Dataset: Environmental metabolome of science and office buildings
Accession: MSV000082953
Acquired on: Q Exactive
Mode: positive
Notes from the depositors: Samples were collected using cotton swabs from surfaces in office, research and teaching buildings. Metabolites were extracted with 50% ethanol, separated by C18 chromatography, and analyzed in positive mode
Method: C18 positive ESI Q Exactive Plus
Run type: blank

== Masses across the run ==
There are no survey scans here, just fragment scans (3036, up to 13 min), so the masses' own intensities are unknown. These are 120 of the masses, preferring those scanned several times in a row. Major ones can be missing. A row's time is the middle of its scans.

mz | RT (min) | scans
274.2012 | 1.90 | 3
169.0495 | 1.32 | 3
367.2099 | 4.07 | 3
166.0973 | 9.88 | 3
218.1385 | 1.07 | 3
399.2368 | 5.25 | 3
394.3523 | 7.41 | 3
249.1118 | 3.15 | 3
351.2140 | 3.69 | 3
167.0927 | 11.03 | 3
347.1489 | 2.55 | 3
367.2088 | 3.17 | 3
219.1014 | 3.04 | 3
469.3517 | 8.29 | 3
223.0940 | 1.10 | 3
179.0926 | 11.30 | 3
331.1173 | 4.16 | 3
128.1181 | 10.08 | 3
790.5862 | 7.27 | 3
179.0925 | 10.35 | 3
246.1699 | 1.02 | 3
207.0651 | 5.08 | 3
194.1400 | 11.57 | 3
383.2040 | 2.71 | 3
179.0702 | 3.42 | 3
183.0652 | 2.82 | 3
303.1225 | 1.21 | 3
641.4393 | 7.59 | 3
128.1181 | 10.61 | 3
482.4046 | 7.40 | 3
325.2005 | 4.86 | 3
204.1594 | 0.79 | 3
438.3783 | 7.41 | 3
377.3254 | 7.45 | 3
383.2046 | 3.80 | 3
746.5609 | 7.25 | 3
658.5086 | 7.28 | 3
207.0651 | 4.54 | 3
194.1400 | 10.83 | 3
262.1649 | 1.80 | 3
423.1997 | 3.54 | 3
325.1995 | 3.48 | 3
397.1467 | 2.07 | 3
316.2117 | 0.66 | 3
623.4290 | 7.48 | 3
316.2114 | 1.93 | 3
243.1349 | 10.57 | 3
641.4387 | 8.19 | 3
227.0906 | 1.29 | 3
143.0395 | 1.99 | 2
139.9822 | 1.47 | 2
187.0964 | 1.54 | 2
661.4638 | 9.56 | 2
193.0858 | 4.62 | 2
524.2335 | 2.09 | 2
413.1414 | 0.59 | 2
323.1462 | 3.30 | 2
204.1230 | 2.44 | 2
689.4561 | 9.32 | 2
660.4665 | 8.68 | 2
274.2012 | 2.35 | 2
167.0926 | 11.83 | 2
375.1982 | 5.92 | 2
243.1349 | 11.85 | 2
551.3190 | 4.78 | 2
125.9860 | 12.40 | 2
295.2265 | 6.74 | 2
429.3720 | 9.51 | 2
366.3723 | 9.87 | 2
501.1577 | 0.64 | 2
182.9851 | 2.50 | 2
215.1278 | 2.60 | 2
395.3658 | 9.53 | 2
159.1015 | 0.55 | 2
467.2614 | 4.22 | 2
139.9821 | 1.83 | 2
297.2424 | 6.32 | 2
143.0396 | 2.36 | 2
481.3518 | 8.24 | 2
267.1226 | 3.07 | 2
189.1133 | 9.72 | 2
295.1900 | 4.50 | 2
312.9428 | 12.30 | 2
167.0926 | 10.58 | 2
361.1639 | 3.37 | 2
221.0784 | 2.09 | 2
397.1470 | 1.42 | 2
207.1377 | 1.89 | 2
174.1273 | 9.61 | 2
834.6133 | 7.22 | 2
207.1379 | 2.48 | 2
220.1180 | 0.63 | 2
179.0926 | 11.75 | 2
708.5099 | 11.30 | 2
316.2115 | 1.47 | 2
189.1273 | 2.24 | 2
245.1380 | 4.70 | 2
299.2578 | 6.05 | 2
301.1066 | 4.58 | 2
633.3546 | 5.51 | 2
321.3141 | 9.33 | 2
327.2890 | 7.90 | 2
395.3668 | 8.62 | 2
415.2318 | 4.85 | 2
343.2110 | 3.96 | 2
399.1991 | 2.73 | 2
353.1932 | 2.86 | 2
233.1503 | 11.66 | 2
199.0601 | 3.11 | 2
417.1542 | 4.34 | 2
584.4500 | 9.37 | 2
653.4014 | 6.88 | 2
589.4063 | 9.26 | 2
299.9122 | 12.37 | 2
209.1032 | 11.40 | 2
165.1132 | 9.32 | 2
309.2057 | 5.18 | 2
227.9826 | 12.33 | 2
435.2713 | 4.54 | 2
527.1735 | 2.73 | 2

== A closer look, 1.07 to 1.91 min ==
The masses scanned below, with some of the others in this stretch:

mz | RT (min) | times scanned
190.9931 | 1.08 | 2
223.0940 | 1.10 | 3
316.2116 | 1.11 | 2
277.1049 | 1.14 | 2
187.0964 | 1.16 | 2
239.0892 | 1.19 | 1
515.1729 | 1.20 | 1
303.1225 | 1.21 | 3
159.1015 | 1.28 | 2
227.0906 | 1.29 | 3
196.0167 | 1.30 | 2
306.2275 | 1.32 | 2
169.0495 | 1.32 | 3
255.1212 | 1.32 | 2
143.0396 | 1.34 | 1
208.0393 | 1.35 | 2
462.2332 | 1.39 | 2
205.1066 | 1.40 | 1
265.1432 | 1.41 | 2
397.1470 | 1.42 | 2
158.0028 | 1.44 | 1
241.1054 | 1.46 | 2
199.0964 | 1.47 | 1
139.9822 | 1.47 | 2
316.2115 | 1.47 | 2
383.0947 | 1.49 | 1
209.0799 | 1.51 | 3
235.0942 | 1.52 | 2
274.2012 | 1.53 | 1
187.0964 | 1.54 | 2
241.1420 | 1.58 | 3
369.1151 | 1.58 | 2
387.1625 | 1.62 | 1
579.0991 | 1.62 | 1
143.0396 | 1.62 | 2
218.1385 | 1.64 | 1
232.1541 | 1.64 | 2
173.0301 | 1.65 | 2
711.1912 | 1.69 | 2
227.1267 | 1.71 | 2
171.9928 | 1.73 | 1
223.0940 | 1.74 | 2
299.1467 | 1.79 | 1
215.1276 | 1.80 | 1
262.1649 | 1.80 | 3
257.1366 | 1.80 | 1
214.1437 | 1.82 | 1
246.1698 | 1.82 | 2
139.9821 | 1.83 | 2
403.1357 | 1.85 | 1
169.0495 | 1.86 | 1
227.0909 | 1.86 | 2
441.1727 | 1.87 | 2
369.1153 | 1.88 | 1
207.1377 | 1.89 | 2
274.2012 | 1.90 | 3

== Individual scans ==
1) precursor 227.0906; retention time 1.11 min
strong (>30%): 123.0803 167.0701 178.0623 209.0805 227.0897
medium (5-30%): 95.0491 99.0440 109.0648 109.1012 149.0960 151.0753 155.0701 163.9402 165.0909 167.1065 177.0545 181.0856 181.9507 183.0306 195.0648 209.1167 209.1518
Neutral losses: H2O to 209.0805, CH2O2 to 181.0856, C2H4O2 to 167.0701, C5H8O4 to 95.0491. Fragments with one fitting formula: 155.0701 C8H11O3+, 151.0753 C9H11O2+, 149.0960 C10H13O+, 109.1012 C8H13+, 109.0648 C7H9O+.

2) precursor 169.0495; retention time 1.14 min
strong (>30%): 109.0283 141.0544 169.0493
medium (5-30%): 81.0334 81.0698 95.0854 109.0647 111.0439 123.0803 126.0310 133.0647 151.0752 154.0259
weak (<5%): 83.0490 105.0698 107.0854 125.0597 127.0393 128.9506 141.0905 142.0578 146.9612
The ion is C8H9O4+. Estimated probability 1.00.

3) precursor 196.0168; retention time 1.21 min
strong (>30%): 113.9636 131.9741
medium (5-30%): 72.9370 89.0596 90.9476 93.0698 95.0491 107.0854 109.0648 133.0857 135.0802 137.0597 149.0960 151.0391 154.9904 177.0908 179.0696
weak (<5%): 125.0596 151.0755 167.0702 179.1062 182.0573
Probably not a sample metabolite as such: iron adduct ion, FeC6H10N3O+. Estimated probability 0.52.

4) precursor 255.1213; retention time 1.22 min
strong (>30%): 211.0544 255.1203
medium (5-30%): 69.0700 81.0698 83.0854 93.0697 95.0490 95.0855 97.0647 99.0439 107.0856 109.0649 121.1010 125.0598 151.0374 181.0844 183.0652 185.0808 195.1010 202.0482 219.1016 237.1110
Neutral losses: H2O to 237.1110, C2H4O2 to 195.1010, C6H10O5 to 93.0697. Fragments with one fitting formula: 109.0649 C7H9O+, 99.0439 C5H7O2+, 95.0855 C7H11+, 95.0490 C6H7O+, 81.0698 C6H9+.

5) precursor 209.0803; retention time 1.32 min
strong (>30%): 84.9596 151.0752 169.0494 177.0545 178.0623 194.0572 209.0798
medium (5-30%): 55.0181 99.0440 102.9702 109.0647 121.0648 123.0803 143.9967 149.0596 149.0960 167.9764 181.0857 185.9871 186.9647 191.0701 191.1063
Neutral losses: H2O to 191.0701, CO to 181.0857, CH4O to 177.0545, C2H4O2 to 149.0596. The ion is C11H13O4+. This scan alone may not settle the call. Estimated probability 0.95.

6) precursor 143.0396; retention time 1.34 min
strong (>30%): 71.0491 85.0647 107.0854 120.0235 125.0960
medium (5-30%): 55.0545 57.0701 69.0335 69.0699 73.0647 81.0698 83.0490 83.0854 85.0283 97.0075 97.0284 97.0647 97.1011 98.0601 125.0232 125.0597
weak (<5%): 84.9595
Fragments with one fitting formula: 98.0601 C5H8NO+, 97.0647 C6H9O+, 83.0490 C5H7O+, 71.0491 C4H7O+, 69.0335 C4H5O+.

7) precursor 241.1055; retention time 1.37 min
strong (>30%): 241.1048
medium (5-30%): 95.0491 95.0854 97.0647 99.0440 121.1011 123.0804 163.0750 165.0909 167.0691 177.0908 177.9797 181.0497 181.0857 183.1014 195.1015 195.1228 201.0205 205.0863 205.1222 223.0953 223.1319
Neutral losses: H2O to 223.0953. Tentative composition C10H18NaO5+. Another ion of the same compound would help confirm this. Estimated probability 0.51.

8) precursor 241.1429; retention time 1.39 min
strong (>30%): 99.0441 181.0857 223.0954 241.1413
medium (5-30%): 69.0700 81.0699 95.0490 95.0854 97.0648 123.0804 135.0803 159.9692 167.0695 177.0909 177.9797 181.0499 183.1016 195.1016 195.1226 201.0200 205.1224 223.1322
Neutral losses: H2O to 223.1322, 2 H2O to 205.1224, C2H6O to 195.1016, C6H10O4 to 95.0854. Fragments with one fitting formula: 135.0803 C9H11O+, 99.0441 C5H7O2+, 97.0648 C6H9O+, 95.0854 C7H11+, 95.0490 C6H7O+.

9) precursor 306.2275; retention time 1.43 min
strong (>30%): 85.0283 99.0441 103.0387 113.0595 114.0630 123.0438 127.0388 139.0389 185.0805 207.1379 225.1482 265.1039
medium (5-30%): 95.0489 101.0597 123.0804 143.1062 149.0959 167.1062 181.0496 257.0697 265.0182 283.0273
Tentative composition C15H32NO5+. The call may need more than this one scan. Estimated probability 0.63.

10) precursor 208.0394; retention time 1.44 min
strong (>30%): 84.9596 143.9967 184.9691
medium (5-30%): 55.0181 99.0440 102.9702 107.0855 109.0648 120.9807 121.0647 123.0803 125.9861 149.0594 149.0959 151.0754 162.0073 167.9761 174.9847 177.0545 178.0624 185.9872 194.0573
Fragments with one fitting formula: 55.0181 C3H3O+.

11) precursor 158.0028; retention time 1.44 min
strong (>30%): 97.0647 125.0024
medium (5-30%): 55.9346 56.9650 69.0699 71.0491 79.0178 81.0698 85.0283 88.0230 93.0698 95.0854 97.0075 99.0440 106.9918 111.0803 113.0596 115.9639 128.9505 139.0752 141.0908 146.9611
Fragments with one fitting formula: 85.0283 C4H5O2+, 79.0178 C5H3O+.

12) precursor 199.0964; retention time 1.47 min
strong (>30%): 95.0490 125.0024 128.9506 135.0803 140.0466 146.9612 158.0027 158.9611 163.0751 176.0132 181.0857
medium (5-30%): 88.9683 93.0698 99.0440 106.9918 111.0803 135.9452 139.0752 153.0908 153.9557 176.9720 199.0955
Neutral losses: H2O to 181.0857, 2 H2O to 163.0751, C2H4O2 to 139.0752, CH2O2 + H2O to 135.0803. C10H15O4+; most likely C10H14O4 as [M+H]+. No structure assigned. Some main peaks are unassigned, so the spectrum may be mixed.

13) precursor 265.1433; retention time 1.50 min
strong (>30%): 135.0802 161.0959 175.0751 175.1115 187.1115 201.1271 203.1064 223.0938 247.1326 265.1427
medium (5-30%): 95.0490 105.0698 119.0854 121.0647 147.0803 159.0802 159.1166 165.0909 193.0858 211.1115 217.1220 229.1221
Neutral losses: H2O to 247.1326, 2 H2O to 229.1221, CH2O2 + H2O to 201.1271, C6H10O4 to 119.0854. C15H21O4+; most likely C15H20O4 as [M+H]+. No structure assigned. Estimated probability 0.84.

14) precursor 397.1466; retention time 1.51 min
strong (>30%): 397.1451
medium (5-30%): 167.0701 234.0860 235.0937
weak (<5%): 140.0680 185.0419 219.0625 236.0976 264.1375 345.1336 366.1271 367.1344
Neutral losses: C6H10O5 to 235.0937. Tentatively Dihydrosyringin, COc1cc(CCCO)cc(OC)c1OC1OC(CO)C(O)C(O)C1O or a related isomer (C17H26O9, [M+Na]+). Estimated probability 0.51.
Possible structures for C17H26O9 [M+Na]+ (probability): Dihydrosyringin, COc1cc(CCCO)cc(OC)c1OC1OC(CO)C(O)C(O)C1O 41%; not listed 59%

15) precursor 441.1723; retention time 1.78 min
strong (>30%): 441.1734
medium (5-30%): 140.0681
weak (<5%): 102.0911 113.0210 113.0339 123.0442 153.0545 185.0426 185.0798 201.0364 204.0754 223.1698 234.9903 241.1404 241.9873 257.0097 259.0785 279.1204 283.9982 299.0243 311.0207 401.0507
The ion is C19H30NaO10+.

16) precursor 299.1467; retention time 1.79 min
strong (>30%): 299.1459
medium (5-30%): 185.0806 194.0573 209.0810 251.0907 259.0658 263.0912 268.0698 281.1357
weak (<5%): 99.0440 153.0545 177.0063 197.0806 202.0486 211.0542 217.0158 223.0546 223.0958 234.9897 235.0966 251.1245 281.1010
Neutral losses: H2O to 281.1357. Tentative composition C13H24NaO6+.

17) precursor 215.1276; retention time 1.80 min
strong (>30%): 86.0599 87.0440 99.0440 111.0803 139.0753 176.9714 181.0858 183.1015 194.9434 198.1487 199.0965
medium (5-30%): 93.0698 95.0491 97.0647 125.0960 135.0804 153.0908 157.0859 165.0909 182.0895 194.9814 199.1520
Neutral losses: CH4O to 183.1015. Tentative composition C11H19O4+. Estimated probability 0.56.

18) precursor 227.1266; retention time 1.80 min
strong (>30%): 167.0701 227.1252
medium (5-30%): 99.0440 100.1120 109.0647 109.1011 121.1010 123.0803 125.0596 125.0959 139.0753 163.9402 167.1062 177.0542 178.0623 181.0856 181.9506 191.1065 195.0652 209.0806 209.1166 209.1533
Neutral losses: H2O to 209.1166, 2 H2O to 191.1065, C2H6O to 181.0856, C2H4O2 to 167.1062. Fragments with one fitting formula: 139.0753 C8H11O2+, 125.0596 C7H9O2+, 109.1011 C8H13+, 109.0647 C7H9O+, 99.0440 C5H7O2+.

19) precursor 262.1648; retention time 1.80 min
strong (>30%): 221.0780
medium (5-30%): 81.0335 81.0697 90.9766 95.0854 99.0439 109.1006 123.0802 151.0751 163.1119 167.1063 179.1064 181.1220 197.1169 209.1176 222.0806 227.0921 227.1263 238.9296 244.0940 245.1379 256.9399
Neutral losses: NH3 to 245.1379. C12H24NO5+; most likely C12H20O5 as [M+NH4]+. No structure assigned.

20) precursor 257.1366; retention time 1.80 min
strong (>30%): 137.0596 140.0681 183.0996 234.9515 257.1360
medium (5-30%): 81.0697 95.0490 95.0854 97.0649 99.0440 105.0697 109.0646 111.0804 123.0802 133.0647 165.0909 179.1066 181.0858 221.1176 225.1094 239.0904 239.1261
Neutral losses: H2O to 239.1261, CH4O to 225.1094. Fragments with one fitting formula: 165.0909 C10H13O2+, 137.0596 C8H9O2+, 111.0804 C7H11O+, 99.0440 C5H7O2+, 81.0697 C6H9+.

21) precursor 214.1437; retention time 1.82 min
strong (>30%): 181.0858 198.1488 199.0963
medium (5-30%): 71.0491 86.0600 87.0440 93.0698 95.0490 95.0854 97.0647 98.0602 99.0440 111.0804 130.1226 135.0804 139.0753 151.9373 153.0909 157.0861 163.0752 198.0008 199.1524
C11H20NO3+; most likely C11H19NO3 as [M+H]+. No structure assigned.

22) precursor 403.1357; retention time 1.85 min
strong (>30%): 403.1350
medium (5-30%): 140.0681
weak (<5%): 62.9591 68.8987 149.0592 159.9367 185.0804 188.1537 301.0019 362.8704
Tentative composition C19H24NaO8+. This scan alone may not settle the call.

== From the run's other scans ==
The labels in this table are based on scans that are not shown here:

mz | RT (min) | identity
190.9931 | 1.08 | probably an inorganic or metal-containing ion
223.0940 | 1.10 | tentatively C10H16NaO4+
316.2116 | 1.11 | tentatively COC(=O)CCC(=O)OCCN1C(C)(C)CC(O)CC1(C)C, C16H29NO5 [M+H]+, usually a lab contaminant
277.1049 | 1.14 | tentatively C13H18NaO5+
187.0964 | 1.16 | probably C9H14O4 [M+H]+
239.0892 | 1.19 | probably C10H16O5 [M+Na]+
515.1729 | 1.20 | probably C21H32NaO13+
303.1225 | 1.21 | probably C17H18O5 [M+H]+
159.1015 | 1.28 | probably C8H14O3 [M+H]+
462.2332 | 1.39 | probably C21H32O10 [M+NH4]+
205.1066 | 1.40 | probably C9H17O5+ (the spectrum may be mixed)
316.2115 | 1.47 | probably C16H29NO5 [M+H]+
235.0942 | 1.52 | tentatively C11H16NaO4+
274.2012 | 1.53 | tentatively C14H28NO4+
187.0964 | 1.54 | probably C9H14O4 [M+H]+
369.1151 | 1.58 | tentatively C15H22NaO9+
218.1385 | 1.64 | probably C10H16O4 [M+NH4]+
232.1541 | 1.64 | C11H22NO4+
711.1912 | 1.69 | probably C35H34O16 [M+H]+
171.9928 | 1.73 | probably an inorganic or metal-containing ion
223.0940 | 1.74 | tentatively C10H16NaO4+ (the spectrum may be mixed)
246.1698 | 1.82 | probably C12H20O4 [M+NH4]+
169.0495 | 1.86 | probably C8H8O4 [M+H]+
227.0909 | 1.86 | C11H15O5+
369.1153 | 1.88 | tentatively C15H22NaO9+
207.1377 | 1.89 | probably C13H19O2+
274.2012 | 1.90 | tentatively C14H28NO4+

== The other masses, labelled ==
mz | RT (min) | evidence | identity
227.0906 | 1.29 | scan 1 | unassigned
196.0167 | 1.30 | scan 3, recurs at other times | probably an iron adduct ion (perhaps background, or a peak's tail)
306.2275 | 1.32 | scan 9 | tentatively C15H32NO5+
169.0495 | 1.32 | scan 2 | C8H9O4+
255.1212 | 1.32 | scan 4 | unassigned
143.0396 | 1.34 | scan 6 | unassigned
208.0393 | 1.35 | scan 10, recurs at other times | unassigned (perhaps background, or a peak's tail)
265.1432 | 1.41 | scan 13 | probably C15H20O4 [M+H]+
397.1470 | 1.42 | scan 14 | tentatively Dihydrosyringin or an isomer, C17H26O9 [M+Na]+
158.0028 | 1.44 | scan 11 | unassigned
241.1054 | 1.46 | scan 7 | tentatively C10H18NaO5+
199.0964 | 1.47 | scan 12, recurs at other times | probably C10H14O4 [M+H]+ (the spectrum may be mixed) (perhaps background, or a peak's tail)
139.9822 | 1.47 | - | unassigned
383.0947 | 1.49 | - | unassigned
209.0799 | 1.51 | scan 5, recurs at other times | probably C11H13O4+ (perhaps background, or a peak's tail)
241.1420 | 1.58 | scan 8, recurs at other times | unassigned (perhaps background, or a peak's tail)
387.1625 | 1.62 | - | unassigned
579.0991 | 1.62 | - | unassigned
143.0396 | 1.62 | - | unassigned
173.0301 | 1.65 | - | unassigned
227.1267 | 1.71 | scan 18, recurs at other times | unassigned (perhaps background, or a peak's tail)
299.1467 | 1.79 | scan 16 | tentatively C13H24NaO6+
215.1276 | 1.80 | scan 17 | tentatively C11H19O4+
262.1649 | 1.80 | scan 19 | probably C12H20O5 [M+NH4]+
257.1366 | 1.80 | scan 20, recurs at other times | unassigned (perhaps background, or a peak's tail)
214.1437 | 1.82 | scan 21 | probably C11H19NO3 [M+H]+
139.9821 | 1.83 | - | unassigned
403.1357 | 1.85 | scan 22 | tentatively C19H24NaO8+
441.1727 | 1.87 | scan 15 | probably C19H30NaO10+